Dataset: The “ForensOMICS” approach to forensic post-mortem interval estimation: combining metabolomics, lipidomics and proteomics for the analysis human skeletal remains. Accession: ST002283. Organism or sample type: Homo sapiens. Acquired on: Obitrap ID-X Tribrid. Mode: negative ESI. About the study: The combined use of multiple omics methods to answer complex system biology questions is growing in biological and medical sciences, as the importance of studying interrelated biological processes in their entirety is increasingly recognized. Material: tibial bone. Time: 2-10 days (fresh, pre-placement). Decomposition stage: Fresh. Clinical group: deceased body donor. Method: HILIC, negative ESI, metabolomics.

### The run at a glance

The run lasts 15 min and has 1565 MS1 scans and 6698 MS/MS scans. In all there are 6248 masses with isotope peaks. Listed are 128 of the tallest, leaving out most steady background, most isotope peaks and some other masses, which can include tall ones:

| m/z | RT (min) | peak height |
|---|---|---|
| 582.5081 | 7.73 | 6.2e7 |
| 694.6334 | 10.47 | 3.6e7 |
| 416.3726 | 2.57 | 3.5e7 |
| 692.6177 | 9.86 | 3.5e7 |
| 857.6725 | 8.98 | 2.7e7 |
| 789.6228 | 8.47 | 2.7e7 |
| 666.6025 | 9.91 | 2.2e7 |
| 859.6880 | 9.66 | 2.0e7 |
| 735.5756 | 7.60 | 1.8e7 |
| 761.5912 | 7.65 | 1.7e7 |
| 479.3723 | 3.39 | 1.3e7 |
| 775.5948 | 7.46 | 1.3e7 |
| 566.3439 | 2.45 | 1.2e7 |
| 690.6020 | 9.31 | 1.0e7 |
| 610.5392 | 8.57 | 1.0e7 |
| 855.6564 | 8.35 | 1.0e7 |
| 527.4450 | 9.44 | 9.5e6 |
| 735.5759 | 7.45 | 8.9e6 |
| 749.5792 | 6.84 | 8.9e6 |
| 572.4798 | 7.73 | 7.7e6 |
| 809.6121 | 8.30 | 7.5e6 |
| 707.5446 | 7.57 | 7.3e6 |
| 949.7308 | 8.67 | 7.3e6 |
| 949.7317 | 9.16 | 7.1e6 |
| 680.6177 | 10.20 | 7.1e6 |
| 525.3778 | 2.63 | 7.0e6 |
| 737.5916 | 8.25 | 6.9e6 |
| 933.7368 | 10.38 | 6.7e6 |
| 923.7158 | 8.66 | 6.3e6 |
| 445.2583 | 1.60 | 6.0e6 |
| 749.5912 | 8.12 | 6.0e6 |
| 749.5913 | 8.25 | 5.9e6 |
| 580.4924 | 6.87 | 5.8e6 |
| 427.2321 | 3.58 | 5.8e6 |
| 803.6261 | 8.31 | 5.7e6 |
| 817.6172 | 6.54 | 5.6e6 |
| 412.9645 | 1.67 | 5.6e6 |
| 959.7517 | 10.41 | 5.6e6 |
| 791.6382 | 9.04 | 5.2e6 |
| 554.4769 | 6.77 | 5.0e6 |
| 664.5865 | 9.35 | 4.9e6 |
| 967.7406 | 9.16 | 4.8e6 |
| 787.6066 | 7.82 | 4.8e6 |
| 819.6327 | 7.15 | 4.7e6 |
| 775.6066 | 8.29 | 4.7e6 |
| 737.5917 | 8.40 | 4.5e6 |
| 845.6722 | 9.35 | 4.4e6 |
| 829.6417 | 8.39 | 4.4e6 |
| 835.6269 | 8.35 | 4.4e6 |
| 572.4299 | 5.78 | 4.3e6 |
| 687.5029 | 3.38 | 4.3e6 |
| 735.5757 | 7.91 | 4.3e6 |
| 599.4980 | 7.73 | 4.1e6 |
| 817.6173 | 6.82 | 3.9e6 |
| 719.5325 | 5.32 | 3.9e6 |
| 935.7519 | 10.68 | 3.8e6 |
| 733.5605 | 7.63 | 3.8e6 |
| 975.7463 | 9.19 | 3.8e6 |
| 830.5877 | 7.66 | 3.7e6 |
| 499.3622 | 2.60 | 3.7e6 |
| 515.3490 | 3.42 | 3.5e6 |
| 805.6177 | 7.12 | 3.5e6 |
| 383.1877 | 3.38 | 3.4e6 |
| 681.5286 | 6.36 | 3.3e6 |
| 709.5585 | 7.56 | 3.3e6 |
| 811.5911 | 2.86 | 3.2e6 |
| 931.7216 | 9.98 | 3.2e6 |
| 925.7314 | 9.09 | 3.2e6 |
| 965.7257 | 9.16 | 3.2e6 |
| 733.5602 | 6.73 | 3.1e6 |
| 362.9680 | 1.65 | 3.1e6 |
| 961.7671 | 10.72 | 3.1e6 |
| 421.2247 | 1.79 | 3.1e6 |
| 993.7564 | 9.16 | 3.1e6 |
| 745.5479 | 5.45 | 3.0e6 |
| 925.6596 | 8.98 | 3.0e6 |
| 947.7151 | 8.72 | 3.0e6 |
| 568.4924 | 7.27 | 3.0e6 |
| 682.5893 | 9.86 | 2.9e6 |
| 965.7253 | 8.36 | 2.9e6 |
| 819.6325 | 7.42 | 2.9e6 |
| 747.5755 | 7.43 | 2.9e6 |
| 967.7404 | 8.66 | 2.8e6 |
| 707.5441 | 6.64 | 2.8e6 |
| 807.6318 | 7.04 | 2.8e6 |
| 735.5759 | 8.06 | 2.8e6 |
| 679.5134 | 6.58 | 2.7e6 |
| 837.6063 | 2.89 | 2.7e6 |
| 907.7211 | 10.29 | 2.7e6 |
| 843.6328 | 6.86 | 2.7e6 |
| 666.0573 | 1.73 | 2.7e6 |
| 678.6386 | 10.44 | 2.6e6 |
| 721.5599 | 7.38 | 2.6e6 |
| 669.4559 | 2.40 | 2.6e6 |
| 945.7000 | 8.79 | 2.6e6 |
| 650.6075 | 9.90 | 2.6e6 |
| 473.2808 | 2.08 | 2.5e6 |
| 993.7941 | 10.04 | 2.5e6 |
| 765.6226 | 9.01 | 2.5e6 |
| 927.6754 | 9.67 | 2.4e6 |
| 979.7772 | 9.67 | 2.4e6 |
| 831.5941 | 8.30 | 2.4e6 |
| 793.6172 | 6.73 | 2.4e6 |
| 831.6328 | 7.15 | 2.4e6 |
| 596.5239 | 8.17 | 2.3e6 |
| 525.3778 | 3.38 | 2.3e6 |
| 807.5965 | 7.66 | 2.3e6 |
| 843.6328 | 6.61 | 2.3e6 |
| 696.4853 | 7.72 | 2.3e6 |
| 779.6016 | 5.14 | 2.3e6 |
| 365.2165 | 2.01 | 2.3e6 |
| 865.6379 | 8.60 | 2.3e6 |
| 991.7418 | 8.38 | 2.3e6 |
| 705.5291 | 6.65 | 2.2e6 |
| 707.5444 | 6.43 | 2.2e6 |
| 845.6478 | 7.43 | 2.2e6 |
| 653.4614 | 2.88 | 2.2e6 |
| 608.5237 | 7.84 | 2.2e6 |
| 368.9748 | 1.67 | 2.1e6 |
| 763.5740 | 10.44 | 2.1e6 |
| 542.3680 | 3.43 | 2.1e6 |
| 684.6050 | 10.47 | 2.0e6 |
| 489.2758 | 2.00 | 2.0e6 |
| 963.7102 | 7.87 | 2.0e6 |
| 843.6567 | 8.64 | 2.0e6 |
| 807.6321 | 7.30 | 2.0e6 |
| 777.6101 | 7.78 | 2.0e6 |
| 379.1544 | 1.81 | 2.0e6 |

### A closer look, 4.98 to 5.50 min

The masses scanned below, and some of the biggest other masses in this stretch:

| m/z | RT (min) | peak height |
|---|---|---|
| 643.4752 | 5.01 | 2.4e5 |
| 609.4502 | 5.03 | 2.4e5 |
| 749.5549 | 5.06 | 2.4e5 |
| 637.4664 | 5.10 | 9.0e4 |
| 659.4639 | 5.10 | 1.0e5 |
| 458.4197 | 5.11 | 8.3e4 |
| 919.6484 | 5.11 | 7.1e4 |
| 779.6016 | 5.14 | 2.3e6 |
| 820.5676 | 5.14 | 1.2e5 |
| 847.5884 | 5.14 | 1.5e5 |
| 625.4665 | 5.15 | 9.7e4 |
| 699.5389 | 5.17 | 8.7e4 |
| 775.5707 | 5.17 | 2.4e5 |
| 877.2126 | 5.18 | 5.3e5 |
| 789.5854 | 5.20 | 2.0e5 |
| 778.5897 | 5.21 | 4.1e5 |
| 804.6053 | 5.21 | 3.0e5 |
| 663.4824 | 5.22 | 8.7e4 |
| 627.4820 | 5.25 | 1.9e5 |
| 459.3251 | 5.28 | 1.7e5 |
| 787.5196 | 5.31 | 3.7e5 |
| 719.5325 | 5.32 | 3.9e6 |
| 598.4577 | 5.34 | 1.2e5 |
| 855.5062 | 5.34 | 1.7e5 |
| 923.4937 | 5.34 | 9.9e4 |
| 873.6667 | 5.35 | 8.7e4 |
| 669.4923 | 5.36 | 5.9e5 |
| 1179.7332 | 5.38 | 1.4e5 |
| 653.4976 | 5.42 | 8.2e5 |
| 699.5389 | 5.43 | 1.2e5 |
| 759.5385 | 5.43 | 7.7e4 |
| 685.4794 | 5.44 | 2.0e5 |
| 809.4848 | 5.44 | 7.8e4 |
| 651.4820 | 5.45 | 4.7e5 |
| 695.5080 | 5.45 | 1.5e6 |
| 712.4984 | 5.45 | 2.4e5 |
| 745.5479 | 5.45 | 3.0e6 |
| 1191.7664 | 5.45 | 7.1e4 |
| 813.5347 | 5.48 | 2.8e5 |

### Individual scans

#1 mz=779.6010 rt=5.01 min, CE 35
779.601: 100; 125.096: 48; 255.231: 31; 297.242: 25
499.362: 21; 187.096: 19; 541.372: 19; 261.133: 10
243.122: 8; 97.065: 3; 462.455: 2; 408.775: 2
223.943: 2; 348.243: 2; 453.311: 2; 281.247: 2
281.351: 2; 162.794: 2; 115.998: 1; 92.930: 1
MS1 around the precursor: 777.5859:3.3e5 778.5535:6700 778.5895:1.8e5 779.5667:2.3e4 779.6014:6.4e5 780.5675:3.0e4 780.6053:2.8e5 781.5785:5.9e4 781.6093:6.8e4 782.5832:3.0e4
Ion C46H83O9-, likely [M-H]- of C46H84O9; structure open.
Assigned peaks:
  97.065: C6H9O-
  125.096: C8H13O-
  187.096: C9H15O4-
  243.122: C12H19O5-
  255.231: C16H31O2-
  261.133: C12H21O6-
  297.242: C18H33O3-
  499.362: C28H51O7-
  541.372: C30H53O8-
  779.601: precursor

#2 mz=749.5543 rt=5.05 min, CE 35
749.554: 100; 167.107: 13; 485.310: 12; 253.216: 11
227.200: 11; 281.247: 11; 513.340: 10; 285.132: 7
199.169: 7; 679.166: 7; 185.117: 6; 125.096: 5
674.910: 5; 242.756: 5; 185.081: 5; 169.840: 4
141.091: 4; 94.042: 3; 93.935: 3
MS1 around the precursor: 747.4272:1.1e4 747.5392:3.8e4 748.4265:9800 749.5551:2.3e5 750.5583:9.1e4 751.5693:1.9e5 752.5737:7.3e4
C44H77O9- fits the precursor's mass; [M-H]- of C44H78O9. Structure not assigned.
Assigned peaks:
  94.042: C6H6O-•
  125.096: C8H13O-
  141.091: C8H13O2-
  167.107: C10H15O2-
  185.081: C9H13O4-
  185.117: C10H17O3-
  199.169: C12H23O2-
  227.200: C14H27O2-
  253.216: C16H29O2-
  281.247: C18H33O2-
  285.132: C14H21O6-
  485.310: C26H45O8-
  513.340: C28H49O8-
  749.554: precursor

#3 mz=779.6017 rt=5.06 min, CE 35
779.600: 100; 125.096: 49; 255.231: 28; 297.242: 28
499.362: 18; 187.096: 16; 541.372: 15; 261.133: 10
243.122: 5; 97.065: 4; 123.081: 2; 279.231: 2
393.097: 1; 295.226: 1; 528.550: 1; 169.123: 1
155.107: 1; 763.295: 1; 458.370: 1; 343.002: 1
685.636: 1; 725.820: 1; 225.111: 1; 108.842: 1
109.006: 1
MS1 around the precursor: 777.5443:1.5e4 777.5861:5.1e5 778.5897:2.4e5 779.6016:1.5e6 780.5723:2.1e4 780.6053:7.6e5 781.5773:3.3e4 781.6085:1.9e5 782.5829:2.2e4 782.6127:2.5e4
Ion C46H83O9-, likely [M-H]- of C46H84O9; structure open.
Assigned peaks:
  97.065: C6H9O-
  125.096: C8H13O-
  187.096: C9H15O4-
  243.122: C12H19O5-
  255.231: C16H31O2-
  261.133: C12H21O6-
  297.242: C18H33O3-
  499.362: C28H51O7-
  541.372: C30H53O8-
  779.600: precursor

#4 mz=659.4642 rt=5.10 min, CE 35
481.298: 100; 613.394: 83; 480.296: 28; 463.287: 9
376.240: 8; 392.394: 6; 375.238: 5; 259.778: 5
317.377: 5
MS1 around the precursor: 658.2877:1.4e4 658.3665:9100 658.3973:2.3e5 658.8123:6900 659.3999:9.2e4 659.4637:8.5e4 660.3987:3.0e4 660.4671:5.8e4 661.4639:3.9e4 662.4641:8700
Tentative composition C36H68O8P-. This ion alone may not settle the call. Much of the strong signal is not assigned to this ion. The spectrum may be mixed.

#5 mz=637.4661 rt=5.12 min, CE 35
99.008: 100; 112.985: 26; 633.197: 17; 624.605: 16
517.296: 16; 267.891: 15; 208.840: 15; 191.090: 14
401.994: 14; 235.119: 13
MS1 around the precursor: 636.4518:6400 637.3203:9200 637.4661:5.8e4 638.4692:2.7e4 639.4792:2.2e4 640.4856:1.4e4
Tentative composition C37H65O8-. Much of the strong signal is not assigned to this ion.

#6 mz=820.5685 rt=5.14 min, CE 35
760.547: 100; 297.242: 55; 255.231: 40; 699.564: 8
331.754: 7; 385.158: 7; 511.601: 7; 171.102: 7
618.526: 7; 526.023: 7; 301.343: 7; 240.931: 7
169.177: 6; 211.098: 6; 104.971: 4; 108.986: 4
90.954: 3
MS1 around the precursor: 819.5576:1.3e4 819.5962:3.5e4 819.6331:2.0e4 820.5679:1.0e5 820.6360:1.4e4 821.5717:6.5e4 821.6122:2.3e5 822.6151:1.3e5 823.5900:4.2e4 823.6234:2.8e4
Tentative composition C43H83NO11P-.
Assigned peaks:
  171.102: C9H15O3-
  255.231: C16H31O2-
  297.242: C18H33O3-
  699.564: C41H80O6P-
  760.547: C41H79NO9P- (loss of C2H4O2)

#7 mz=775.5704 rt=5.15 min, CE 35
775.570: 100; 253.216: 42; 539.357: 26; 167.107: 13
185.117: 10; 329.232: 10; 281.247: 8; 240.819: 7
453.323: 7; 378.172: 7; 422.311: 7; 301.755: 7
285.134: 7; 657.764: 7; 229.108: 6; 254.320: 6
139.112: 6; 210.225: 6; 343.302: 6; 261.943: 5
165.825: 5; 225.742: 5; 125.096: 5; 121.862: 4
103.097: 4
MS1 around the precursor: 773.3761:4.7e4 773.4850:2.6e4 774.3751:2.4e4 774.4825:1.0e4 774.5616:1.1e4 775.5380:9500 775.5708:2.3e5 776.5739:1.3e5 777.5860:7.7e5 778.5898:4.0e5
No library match. No formula scored well.

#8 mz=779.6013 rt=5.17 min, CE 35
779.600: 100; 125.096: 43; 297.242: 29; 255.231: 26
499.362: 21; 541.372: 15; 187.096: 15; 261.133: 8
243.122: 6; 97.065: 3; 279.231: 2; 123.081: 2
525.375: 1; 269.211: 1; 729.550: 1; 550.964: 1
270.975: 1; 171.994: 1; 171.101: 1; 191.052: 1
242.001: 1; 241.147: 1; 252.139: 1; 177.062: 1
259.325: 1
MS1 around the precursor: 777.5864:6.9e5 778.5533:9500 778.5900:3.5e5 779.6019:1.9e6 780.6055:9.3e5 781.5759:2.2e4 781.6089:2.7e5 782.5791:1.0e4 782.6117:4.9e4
Ion C46H83O9-, likely [M-H]- of C46H84O9; structure open.
Assigned peaks:
  97.065: C6H9O-
  123.081: C8H11O-
  125.096: C8H13O-
  187.096: C9H15O4-
  243.122: C12H19O5-
  255.231: C16H31O2-
  261.133: C12H21O6-
  279.231: C18H31O2-
  297.242: C18H33O3-
  499.362: C28H51O7-
  541.372: C30H53O8-
  779.600: precursor

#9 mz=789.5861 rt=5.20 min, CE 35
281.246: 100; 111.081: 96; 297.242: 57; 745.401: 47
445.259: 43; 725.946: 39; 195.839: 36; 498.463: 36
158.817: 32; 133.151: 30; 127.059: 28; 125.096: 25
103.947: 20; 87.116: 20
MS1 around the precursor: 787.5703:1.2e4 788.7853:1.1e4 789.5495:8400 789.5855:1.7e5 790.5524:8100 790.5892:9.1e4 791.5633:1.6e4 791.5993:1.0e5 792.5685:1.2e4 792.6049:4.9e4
Tentative composition C47H81O9-.
Assigned peaks:
  111.081: C7H11O-
  125.096: C8H13O-
  281.246: C18H33O2-
  297.242: C18H33O3-

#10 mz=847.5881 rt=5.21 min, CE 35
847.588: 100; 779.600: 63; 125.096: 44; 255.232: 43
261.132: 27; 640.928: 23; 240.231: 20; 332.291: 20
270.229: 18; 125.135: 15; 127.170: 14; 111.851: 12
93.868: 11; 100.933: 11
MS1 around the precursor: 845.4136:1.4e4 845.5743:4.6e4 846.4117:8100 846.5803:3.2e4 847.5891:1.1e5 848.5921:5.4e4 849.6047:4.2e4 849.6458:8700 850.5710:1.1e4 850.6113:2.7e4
Tentative composition C47H84NaO11-. This ion alone may not settle the call.
Assigned peaks:
  125.096: C8H13O-
  255.232: C16H31O2-
  261.132: C12H21O6-
  847.588: precursor

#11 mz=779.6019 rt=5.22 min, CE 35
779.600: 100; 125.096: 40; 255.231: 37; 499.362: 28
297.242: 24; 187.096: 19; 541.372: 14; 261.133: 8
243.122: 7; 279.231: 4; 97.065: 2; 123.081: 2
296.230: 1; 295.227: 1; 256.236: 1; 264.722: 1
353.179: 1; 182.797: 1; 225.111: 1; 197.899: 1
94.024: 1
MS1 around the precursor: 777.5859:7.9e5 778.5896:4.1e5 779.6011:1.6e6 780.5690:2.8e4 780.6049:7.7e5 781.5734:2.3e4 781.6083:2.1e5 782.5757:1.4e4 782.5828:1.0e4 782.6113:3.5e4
Ion C46H83O9-, likely [M-H]- of C46H84O9; structure open.
Assigned peaks:
  97.065: C6H9O-
  125.096: C8H13O-
  187.096: C9H15O4-
  243.122: C12H19O5-
  255.231: C16H31O2-
  261.133: C12H21O6-
  279.231: C18H31O2-
  297.242: C18H33O3-
  499.362: C28H51O7-
  541.372: C30H53O8-
  779.600: precursor

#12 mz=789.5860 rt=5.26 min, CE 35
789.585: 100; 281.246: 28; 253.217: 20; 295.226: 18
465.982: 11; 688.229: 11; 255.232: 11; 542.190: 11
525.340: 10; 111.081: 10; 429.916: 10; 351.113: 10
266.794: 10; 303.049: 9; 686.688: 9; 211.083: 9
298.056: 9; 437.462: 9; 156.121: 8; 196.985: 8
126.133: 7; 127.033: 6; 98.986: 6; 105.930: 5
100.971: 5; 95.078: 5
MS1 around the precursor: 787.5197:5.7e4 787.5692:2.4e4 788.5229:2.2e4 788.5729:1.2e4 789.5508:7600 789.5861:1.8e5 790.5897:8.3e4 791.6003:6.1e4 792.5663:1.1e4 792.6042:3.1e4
Tentative composition C47H81O9-. This scan alone may not settle the call.

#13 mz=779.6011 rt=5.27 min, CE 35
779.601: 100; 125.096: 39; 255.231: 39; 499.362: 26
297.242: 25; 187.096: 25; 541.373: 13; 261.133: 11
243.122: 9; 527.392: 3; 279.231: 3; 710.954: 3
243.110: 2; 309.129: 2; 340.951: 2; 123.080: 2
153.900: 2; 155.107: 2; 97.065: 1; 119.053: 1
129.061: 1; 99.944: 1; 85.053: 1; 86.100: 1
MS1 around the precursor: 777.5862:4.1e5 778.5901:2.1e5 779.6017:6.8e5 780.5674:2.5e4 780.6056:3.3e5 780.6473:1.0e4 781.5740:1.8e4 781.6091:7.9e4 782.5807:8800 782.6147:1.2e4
Ion C46H83O9-, likely [M-H]- of C46H84O9; structure open.
Assigned peaks:
  123.080: C8H11O-
  125.096: C8H13O-
  187.096: C9H15O4-
  243.122: C12H19O5-
  255.231: C16H31O2-
  261.133: C12H21O6-
  279.231: C18H31O2-
  297.242: C18H33O3-
  499.362: C28H51O7-
  527.392: C30H55O7-
  541.373: C30H53O8-
  779.601: precursor

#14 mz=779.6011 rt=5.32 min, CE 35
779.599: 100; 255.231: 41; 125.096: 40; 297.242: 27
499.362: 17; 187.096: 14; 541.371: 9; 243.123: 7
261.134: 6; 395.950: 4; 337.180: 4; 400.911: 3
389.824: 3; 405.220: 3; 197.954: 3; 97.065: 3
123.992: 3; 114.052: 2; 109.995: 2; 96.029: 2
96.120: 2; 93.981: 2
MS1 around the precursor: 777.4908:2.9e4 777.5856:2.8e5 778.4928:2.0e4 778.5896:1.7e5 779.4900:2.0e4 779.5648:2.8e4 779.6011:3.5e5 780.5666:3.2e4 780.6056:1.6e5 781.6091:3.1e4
Ion C46H83O9-, likely [M-H]- of C46H84O9; structure open.
Assigned peaks:
  97.065: C6H9O-
  125.096: C8H13O-
  187.096: C9H15O4-
  243.123: C12H19O5-
  255.231: C16H31O2-
  261.134: C12H21O6-
  297.242: C18H33O3-
  337.180: C22H25O3-
  499.362: C28H51O7-
  541.371: C30H53O8-
  779.599: precursor

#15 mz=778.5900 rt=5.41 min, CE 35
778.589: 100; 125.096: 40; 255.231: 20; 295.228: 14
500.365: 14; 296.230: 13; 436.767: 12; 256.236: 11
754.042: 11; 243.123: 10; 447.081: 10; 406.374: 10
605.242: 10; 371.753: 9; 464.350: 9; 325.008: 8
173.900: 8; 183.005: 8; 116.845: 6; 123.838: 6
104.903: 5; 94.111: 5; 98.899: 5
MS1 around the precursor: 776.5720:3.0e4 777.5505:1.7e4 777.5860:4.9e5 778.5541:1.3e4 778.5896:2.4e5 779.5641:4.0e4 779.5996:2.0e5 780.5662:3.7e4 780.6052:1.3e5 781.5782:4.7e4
The ion is C46H81O9-. The selected precursor is its M+1 isotope peak.

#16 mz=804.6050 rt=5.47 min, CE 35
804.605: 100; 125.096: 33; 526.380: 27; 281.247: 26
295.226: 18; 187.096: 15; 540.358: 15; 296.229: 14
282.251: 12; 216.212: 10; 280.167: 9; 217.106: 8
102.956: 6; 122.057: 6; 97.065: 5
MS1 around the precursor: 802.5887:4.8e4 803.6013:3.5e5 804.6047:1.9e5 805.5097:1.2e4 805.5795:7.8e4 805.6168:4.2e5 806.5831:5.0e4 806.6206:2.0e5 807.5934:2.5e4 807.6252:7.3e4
Tentative composition C48H83O9-.

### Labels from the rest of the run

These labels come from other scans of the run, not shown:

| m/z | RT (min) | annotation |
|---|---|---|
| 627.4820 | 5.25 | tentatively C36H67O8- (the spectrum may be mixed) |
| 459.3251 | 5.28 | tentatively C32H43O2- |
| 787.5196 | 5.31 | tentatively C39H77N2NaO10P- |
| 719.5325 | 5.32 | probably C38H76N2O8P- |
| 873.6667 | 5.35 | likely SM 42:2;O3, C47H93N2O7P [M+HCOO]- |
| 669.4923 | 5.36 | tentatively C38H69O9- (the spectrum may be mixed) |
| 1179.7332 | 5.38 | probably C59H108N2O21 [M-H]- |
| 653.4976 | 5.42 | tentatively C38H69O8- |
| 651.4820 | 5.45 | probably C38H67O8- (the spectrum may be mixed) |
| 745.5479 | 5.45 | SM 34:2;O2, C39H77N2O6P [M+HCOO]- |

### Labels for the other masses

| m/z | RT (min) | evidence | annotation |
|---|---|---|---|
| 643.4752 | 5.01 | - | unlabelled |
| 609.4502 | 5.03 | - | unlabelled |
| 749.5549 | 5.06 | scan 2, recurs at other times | probably C44H78O9 [M-H]- (perhaps background, or a peak's tail) |
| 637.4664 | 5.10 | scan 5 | tentatively C37H65O8- (the spectrum may be mixed) |
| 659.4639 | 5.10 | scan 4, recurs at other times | tentatively C36H68O8P- (the spectrum may be mixed) (perhaps background, or a peak's tail) |
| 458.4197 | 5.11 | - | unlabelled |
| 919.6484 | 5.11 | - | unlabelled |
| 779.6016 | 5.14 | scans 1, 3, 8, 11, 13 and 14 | probably C46H84O9 [M-H]- |
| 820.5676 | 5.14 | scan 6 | tentatively C43H83NO11P- |
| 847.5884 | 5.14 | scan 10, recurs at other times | tentatively C47H84NaO11- (perhaps background, or a peak's tail) |
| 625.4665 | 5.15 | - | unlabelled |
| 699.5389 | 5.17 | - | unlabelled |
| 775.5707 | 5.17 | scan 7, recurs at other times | unlabelled (perhaps background, or a peak's tail) |
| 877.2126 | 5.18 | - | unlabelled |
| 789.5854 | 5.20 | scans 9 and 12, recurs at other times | tentatively C47H81O9- (perhaps background, or a peak's tail) |
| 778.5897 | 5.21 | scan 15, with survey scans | probably an isotope peak of 777.5861 |
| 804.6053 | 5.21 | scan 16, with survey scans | probably an isotope peak of 803.6019 |
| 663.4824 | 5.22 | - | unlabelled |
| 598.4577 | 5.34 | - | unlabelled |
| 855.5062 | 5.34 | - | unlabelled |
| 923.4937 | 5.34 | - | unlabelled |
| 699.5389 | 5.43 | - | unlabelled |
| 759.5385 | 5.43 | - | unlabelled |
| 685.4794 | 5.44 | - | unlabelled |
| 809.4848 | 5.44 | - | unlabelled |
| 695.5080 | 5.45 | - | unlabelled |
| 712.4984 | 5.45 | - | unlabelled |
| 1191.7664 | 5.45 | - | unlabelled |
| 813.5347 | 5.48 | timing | probably [M+HCOO+HCOONa]- of the molecule that gives 745.5479 (SM 34:2;O2) |

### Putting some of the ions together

- At 5.45 min, 2 masses probably come from one molecule, SM 34:2;O2 (C39H77N2O6P): 745.5479 [M+HCOO]- and 813.5347 [M+HCOO+HCOONa]-.